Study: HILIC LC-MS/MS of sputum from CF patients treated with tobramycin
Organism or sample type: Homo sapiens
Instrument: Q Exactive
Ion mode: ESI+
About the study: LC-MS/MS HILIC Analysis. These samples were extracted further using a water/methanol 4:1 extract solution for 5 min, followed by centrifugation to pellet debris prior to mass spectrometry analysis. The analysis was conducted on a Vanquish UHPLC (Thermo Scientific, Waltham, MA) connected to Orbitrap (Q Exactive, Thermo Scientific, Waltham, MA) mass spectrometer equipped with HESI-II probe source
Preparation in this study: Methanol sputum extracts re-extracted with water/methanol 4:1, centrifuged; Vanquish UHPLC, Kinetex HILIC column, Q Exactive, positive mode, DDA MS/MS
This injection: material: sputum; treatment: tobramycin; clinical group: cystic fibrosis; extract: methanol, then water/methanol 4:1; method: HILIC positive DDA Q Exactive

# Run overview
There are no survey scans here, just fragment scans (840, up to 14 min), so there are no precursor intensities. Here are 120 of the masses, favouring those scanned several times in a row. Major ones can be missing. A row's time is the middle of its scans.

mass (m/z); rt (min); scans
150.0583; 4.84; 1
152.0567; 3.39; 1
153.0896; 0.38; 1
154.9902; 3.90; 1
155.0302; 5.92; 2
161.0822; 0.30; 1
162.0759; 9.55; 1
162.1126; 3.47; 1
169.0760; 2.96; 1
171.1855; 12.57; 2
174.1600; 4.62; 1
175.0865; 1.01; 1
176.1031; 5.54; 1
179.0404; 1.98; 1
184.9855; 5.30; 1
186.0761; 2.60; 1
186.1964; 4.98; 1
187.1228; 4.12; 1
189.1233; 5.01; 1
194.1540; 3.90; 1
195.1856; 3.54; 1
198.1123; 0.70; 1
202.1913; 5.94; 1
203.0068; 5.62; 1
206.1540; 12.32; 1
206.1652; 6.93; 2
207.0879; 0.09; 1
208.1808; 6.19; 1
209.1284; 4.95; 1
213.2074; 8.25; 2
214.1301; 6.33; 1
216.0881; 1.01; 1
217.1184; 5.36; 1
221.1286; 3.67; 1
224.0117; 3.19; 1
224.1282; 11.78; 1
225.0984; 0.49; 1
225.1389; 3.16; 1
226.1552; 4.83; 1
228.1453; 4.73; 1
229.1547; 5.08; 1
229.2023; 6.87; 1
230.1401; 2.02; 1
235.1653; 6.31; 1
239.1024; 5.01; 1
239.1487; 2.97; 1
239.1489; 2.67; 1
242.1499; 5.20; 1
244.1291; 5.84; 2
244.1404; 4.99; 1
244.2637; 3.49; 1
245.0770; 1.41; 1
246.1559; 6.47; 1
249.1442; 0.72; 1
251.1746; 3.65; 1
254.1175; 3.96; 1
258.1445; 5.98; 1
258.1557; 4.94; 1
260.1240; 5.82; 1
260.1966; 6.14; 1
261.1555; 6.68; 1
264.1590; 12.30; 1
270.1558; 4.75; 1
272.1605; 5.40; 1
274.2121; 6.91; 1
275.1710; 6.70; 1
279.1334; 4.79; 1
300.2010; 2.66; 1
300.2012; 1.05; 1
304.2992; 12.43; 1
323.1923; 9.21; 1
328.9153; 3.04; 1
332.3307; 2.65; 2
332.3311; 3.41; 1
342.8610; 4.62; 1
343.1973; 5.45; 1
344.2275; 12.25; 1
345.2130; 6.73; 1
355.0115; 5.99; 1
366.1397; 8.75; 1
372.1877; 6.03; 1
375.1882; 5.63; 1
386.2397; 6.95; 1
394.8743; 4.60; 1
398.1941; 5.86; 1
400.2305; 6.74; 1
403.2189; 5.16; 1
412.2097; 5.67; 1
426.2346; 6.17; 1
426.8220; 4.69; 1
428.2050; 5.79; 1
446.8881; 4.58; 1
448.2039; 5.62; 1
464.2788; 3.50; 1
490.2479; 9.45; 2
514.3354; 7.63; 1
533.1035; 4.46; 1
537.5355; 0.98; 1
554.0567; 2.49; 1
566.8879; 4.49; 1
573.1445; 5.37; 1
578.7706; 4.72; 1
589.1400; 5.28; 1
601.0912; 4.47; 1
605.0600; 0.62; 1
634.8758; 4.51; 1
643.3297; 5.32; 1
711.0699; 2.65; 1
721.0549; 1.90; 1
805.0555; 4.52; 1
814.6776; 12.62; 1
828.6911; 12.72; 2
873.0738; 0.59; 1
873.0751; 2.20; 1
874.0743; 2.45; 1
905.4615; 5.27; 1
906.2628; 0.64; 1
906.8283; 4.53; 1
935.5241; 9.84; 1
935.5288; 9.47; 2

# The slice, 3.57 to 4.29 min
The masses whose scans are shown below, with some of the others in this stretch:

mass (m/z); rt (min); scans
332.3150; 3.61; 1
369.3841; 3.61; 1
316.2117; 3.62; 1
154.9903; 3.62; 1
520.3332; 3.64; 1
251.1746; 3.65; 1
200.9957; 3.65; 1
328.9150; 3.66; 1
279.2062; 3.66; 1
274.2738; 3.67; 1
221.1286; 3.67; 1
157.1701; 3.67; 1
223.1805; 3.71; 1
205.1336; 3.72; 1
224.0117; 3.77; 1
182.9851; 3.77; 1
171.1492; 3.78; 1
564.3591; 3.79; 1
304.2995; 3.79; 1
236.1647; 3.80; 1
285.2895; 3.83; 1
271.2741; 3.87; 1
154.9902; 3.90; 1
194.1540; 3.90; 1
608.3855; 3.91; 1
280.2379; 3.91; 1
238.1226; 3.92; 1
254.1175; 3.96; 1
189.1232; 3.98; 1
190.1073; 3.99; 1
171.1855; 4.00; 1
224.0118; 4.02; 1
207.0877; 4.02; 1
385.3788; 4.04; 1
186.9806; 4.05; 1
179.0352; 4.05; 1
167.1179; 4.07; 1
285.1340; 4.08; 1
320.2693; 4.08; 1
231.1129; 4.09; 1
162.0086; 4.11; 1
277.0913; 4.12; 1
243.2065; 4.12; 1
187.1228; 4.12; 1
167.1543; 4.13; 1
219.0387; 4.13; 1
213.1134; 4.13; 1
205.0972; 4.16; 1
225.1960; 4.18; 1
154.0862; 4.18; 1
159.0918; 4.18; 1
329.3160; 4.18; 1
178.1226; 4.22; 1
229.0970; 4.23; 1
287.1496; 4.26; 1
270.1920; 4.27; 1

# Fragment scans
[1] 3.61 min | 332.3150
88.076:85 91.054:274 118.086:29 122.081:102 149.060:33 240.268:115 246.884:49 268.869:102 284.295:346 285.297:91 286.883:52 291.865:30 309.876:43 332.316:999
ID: Tentative formulas, best first: C19H42NO3+, score 0.79. Assuming C19H42NO3+: assigned product ions: 284.295 C18H38NO+, 240.268 C16H34N+, 122.081 C4H12NO3+, 118.086 C5H12NO2+, 91.054 C7H7+, 88.076 C4H10NO+. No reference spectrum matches.

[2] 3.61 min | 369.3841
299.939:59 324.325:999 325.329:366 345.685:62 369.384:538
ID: C23H49N2O+; most likely C23H48N2O as [M+H]+. No structure assigned. (p = 0.77).
Fragment ions:
- 324.325: C21H42NO+ (C2H7N lost)
- 369.384: C23H49N2O+ precursor
Possible structures for C23H48N2O [M+H]+ (probability):
- 0.41 Stearamidopropyl dimethylamine, CCCCCCCCCCCCCCCCCC(=O)NCCCN(C)C
- 0.14 N-[3-(dimethylamino)propyl]-16-methylheptadecanamide, CC(C)CCCCCCCCCCCCCCC(=O)NCCCN(C)C
- 0.05 N-[1-(dimethylamino)propan-2-yl]octadecanamide, CCCCCCCCCCCCCCCCCC(=O)NC(C)CN(C)C
- 0.40 none of these

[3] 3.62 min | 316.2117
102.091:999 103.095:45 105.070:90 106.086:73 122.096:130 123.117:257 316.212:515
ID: C16H30NO5+; most likely C16H29NO5 as [M+H]+. No structure assigned. (p = 0.88).
Fragment ions:
- 102.091: C5H12NO+
- 105.070: C8H9+
- 106.086: C4H12NO2+
- 122.096: C8H12N+
- 123.117: C9H15+
- 316.212: C16H30NO5+ precursor
Possible structures for C16H29NO5 [M+H]+ (probability):
- 0.11 COC(=O)CCC(=O)OCCN1C(C)(C)CC(O)CC1(C)C
- 0.03 CC1(C)CC(OC(=O)CCCC(=O)O)CC(C)(C)N1CCO (in silico)
- 0.03 COC(=O)CCC(=O)OC1CC(C)(C)N(CCO)C(C)(C)C1 (in silico)
- 0.83 none of these

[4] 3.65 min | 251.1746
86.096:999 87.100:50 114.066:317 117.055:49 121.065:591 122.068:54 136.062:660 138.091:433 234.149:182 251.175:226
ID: C14H23N2O2+; most likely C14H22N2O2 as [M+H]+. No structure assigned. (p = 0.71).
Fragment ions:
- 86.096: C5H12N+
- 121.065: C8H9O+
- 138.091: C8H12NO+
- 234.149: C14H20NO2+ (NH3 lost)
- 251.175: C14H23N2O2+ precursor

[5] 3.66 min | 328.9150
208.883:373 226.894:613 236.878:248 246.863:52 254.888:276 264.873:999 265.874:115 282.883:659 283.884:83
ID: Reads as inorganic or metal-containing ion. (p = 0.80)

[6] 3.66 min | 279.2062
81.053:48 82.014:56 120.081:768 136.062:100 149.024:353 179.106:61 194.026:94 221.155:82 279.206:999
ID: Best ion formula, uncertain: C16H27N2O2+. A better scan would help confirm this. (p = 0.70).
Fragment ions:
- 120.081: C8H10N+
- 179.106: C11H15O2+
- 221.155: C14H21O2+ (C2H6N2 lost)
- 279.206: C16H27N2O2+ precursor

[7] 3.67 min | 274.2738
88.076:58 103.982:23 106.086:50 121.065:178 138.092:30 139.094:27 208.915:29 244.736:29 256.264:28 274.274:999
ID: Composition C16H36NO2+; not identified further.

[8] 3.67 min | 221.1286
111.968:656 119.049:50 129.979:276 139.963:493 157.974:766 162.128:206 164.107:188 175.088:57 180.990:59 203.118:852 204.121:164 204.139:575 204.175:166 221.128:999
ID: C12H17N2O2+; most likely C12H16N2O2 as [M+H]+. No structure assigned. Much of the strong signal is not assigned to this ion.

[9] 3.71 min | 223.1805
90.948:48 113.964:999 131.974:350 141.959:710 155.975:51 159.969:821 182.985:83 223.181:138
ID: Reads as inorganic or metal-containing ion. (p = 0.80)

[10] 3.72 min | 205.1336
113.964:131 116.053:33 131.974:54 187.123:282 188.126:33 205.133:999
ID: C12H17N2O+; most likely C12H16N2O as [M+H]+. No structure assigned. (p = 0.85).
Fragment ions:
- 187.123: C12H15N2+ (H2O lost)
- 205.133: C12H17N2O+ precursor

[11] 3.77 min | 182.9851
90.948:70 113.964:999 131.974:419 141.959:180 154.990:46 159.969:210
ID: Reads as inorganic or metal-containing ion. (p = 0.80)

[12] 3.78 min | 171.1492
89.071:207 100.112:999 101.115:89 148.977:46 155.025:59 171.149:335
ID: C9H19N2O+; most likely C9H18N2O as [M+H]+. No structure assigned. (p = 0.84).
Fragment ions:
- 89.071: C3H9N2O+ (C6H10 lost)
- 100.112: C6H14N+ (C3H5NO lost)
- 171.149: C9H19N2O+ precursor
Possible structures for C9H18N2O [M+H]+ (probability):
- 0.11 2-amino-N-cyclohexylpropanamide, CC(N)C(=O)NC1CCCCC1
- 0.11 1-Cyclohexyl-3-ethylurea, CCNC(=O)NC1CCCCC1
- 0.78 none of these

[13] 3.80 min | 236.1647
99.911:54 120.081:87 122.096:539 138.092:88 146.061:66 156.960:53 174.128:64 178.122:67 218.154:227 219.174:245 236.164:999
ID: Composition C14H22NO2+; not identified further. (p = 1.00).
Fragment ions:
- 120.081: C8H10N+
- 122.096: C8H12N+
- 138.092: C8H12NO+ (C6H10O lost)
- 174.128: C12H16N+ (C2H6O2 lost)
- 178.122: C11H16NO+ (C3H6O lost)
- 218.154: C14H20NO+ (H2O lost)
- 236.164: C14H22NO2+ precursor

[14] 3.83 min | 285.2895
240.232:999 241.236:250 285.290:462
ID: C17H37N2O+; most likely C17H36N2O as [M+H]+. No structure assigned. (p = 0.80).
Fragment ions:
- 240.232: C15H30NO+ (C2H7N lost)
- 285.290: C17H37N2O+ precursor
Possible structures for C17H36N2O [M+H]+ (probability):
- 0.22 N-[2-(dimethylamino)ethyl]tridecanamide, CCCCCCCCCCCCC(=O)NCCN(C)C
- 0.18 N-[3-(Dimethylamino)propyl]dodecanamide, CCCCCCCCCCCC(=O)NCCCN(C)C
- 0.06 N-[3-(ethylamino)propyl]dodecanamide, CCCCCCCCCCCC(=O)NCCCNCC
- 0.54 none of these

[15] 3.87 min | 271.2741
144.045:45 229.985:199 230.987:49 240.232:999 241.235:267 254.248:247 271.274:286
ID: C16H35N2O+; most likely C16H34N2O as [M+H]+. No structure assigned. (p = 0.98).
Fragment ions:
- 240.232: C15H30NO+ (CH5N lost)
- 254.248: C16H32NO+ (NH3 lost)
- 271.274: C16H35N2O+ precursor

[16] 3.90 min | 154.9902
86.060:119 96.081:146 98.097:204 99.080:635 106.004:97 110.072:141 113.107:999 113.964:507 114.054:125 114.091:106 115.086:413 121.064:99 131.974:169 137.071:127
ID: Reads as inorganic or metal-containing ion. A better scan would help confirm this. (p = 0.78)

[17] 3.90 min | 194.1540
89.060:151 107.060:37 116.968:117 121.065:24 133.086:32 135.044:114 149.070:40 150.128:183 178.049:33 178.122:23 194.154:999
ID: Low-mass fragments fit 150.128 C10H16N+, 121.065 C8H9O+. No confident formula. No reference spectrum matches.

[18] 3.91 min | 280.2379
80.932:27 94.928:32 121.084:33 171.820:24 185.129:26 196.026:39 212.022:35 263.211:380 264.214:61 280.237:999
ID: C16H30N3O+; most likely C16H29N3O as [M+H]+. No structure assigned. A better scan would help confirm this. (p = 0.80).
Fragment ions:
- 263.211: C16H27N2O+ (NH3 lost)
- 280.237: C16H30N3O+ precursor

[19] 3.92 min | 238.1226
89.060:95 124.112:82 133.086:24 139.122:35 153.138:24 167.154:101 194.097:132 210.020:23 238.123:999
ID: Low-mass fragments fit 133.086 C6H13O3+, 89.060 C4H9O2+. Often a marker: 133.086 (polyethylene glycol unit), 89.060 (polyethylene glycol unit); isomers are possible. No confident formula. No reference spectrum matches.

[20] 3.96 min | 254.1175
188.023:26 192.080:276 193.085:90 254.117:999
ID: Best ion formula, uncertain: C16H16NO2+. (p = 0.89).
Fragment ions:
- 192.080: C14H10N+ (C2H6O2 lost)
- 254.117: C16H16NO2+ precursor
Possible structures for C16H15NO2 [M+H]+ (probability):
- 0.35 5-methyl-3,4-diphenyl-4H-1,2-oxazol-5-ol, CC1(O)ON=C(c2ccccc2)C1c1ccccc1
- 0.05 2-(1,3-benzoxazol-2-yl)-1-(4-methylphenyl)ethanol, Cc1ccc(C(O)Cc2nc3ccccc3o2)cc1
- 0.03 1-(2-aminophenyl)-3-(4-methoxyphenyl)prop-2-en-1-one, COc1ccc(C=CC(=O)c2ccccc2N)cc1
- 0.57 none of these

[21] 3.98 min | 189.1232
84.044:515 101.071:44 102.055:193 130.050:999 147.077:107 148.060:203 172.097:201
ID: C8H17N2O3+; most likely C8H16N2O3 as [M+H]+. No structure assigned. (p = 0.72). Class: Carboxylic acids and derivatives.
Fragment ions:
- 84.044: C4H6NO+
- 101.071: C4H9N2O+ (C4H8O2 lost)
- 102.055: C4H8NO2+ (C4H9NO lost)
- 130.050: C5H8NO3+ (C3H9N lost)
- 147.077: C5H11N2O3+ (C3H6 lost)
- 172.097: C8H14NO3+ (NH3 lost)
Possible structures for C8H16N2O3 [M+H]+ (probability):
- 0.17 propan-2-yl (2S)-2,5-diamino-5-oxopentanoate, CC(C)OC(=O)C(N)CCC(N)=O
- 0.83 none of these

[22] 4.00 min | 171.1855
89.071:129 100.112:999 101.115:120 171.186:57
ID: C10H23N2+; most likely C10H22N2 as [M+H]+. No structure assigned. (p = 0.88).
Fragment ions:
- 100.112: C6H14N+ (C4H9N lost)
- 171.186: C10H23N2+ precursor

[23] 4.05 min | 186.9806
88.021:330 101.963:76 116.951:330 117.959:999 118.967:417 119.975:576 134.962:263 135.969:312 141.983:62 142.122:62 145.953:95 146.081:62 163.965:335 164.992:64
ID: Reads as inorganic or metal-containing ion. (p = 0.80)

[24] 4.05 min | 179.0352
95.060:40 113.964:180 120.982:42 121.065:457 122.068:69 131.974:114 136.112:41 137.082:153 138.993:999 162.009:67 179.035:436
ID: Likely iron adduct ion: FeC3H13N3O2+. (p = 0.83)

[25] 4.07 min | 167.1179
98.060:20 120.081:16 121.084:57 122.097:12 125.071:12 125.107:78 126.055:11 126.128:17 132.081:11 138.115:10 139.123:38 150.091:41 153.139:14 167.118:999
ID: C9H15N2O+; most likely C9H14N2O as [M+H]+. No structure assigned. (p = 0.72).
Fragment ions:
- 98.060: C5H8NO+ (C4H7N lost)
- 120.081: C8H10N+ (CH5NO lost)
- 122.097: C8H12N+ (CH3NO lost)
- 125.071: C6H9N2O+ (C3H6 lost)
- 125.107: C7H13N2+ (C2H2O lost)
- 132.081: C9H10N+ (H2O + NH3 lost)
- 139.123: C8H15N2+ (CO lost)
- 150.091: C9H12NO+ (NH3 lost)
- 167.118: C9H15N2O+ precursor

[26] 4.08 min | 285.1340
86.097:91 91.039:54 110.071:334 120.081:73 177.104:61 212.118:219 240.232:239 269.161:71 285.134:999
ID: Tentatively CYCLO(-HIS-PHE), O=C1NC(Cc2cnc[nH]2)C(=O)NC1Cc1ccccc1 or a related isomer (C15H16N4O2, [M+H]+). A better scan would help confirm this. (p = 0.54).
Fragment ions:
- 86.097: C5H12N+
- 110.071: C5H8N3+
- 120.081: C8H10N+
- 212.118: C13H14N3+ (C2H3NO2 lost)
- 285.134: C15H17N4O2+ precursor

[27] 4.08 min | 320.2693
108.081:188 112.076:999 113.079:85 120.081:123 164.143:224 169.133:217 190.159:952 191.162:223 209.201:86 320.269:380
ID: Tentative formulas, best first: C19H34N3O+, score 0.85. The first would be C19H33N3O as [M+H]+. Assuming C19H34N3O+: assigned ions: 209.201 C13H25N2+, 190.159 C13H20N+, 169.133 C9H17N2O+, 164.143 C11H18N+, 120.081 C8H10N+, 112.076 C6H10NO+, 108.081 C7H10N+. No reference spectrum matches.

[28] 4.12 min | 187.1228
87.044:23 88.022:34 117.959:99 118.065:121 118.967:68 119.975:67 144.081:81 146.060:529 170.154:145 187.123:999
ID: Composition C12H15N2+; not identified further. A better scan would help confirm this.

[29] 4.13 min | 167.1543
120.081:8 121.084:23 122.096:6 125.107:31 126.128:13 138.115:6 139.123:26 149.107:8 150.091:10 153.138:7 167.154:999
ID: Best ion formula, uncertain: C10H19N2+. (p = 0.79).
Fragment ions:
- 122.096: C8H12N+ (C2H7N lost)
- 125.107: C7H13N2+ (C3H6 lost)
- 126.128: C8H16N+ (C2H3N lost)
- 139.123: C8H15N2+ (C2H4 lost)
- 153.138: C9H17N2+ (CH2 lost)
- 167.154: C10H19N2+ precursor

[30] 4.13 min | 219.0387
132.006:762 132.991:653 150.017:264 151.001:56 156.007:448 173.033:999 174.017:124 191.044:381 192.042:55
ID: Losses from the precursor: CO to 191.044, CH3NO to 174.017, CH2O2 to 173.033. No confident formula. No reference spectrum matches.

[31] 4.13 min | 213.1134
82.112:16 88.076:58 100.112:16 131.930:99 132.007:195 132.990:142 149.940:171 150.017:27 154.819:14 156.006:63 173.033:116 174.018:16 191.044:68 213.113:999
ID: Reads as inorganic or metal-containing ion. A better scan would help confirm this. (p = 0.78)

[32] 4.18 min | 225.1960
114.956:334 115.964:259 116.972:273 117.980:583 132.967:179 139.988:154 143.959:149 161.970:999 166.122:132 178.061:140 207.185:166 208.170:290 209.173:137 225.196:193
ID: Composition C13H25N2O+; not identified further. Another ion of the same compound would help confirm this. Much of the strong signal is not assigned to this ion.

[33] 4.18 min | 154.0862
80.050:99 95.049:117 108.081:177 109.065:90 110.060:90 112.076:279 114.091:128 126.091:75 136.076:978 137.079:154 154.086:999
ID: C8H12NO2+; most likely C8H11NO2 as [M+H]+. No structure assigned. (p = 0.71).
Fragment ions:
- 80.050: C5H6N+ (C3H6O2 lost)
- 95.049: C6H7O+ (C2H5NO lost)
- 108.081: C7H10N+ (CH2O2 lost)
- 109.065: C7H9O+ (CH3NO lost)
- 110.060: C6H8NO+ (C2H4O lost)
- 112.076: C6H10NO+ (C2H2O lost)
- 126.091: C7H12NO+ (CO lost)
- 136.076: C8H10NO+ (H2O lost)
- 154.086: C8H12NO2+ precursor

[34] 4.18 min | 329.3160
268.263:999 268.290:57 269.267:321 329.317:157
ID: Composition C19H41N2O2+; not identified further. (p = 0.97).
Fragment ions:
- 268.263: C17H34NO+ (C2H7NO lost)
- 329.317: C19H41N2O2+ precursor
Possible structures for C19H40N2O2 [M+H]+ (probability):
- 0.30 N,N-dimethyl-3-(tetradecanoylamino)propan-1-amine oxide, CCCCCCCCCCCCCC(=O)NCCC[N+](C)(C)[O-]
- 0.03 6-(2-hydroxyethylamino)-N-undecylhexanamide, CCCCCCCCCCCNC(=O)CCCCCNCCO
- 0.67 none of these

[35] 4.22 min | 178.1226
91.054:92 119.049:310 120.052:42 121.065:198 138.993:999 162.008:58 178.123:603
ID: Best ion formula, uncertain: C11H16NO+.

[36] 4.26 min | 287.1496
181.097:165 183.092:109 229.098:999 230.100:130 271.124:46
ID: Tentative formulas, best first: C15H19N4O2+, score 0.27. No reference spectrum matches.

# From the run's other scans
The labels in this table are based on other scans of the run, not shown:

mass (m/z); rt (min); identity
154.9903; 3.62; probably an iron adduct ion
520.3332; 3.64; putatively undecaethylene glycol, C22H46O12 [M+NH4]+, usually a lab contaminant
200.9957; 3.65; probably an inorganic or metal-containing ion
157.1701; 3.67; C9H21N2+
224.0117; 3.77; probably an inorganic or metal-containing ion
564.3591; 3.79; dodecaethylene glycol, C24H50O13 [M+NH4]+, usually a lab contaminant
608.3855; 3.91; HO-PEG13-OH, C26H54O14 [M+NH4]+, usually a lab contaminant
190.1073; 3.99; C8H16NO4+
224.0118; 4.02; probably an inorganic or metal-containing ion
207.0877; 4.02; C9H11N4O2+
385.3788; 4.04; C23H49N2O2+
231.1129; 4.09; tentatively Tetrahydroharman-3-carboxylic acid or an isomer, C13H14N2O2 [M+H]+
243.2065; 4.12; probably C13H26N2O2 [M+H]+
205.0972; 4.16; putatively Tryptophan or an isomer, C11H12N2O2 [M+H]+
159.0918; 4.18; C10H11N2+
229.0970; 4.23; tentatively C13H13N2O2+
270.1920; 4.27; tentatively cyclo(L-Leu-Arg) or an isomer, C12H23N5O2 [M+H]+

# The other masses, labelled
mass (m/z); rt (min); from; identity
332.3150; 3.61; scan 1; unknown
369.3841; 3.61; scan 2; probably C23H48N2O [M+H]+
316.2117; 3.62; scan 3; probably C16H29NO5 [M+H]+
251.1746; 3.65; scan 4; probably C14H22N2O2 [M+H]+
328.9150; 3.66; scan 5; probably an inorganic or metal-containing ion
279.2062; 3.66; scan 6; tentatively C16H27N2O2+
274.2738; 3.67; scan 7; probably C16H36NO2+
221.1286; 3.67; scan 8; probably C12H16N2O2 [M+H]+ (the spectrum may be mixed)
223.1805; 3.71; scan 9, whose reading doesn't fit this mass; unknown
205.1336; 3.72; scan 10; probably C12H16N2O [M+H]+
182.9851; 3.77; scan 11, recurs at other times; probably an inorganic or metal-containing ion (perhaps background, or a peak's tail)
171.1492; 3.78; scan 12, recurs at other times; probably C9H18N2O [M+H]+ (perhaps background, or a peak's tail)
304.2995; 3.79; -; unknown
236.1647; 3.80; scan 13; C14H22NO2+
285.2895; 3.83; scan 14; probably C17H36N2O [M+H]+
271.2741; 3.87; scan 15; probably C16H34N2O [M+H]+
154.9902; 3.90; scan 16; probably an inorganic or metal-containing ion
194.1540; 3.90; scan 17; unknown
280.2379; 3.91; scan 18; probably C16H29N3O [M+H]+
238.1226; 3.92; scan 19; unknown
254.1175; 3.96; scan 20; tentatively C16H16NO2+
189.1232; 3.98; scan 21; probably C8H16N2O3 [M+H]+
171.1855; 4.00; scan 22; probably C10H22N2 [M+H]+
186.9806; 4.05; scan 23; probably an inorganic or metal-containing ion
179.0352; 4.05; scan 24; probably an iron adduct ion
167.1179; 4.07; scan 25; probably C9H14N2O [M+H]+
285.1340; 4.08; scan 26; tentatively CYCLO(-HIS-PHE) or an isomer, C15H16N4O2 [M+H]+
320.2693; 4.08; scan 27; unknown
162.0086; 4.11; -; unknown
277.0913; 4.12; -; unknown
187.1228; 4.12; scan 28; probably C12H15N2+
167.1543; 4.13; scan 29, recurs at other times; tentatively C10H19N2+ (perhaps background, or a peak's tail)
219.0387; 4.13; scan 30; unknown
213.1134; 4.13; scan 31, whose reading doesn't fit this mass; unknown
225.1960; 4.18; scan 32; probably C13H25N2O+ (the spectrum may be mixed)
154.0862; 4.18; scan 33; probably C8H11NO2 [M+H]+
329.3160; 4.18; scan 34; C19H41N2O2+
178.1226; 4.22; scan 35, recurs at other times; tentatively C11H16NO+ (perhaps background, or a peak's tail)
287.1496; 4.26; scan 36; unknown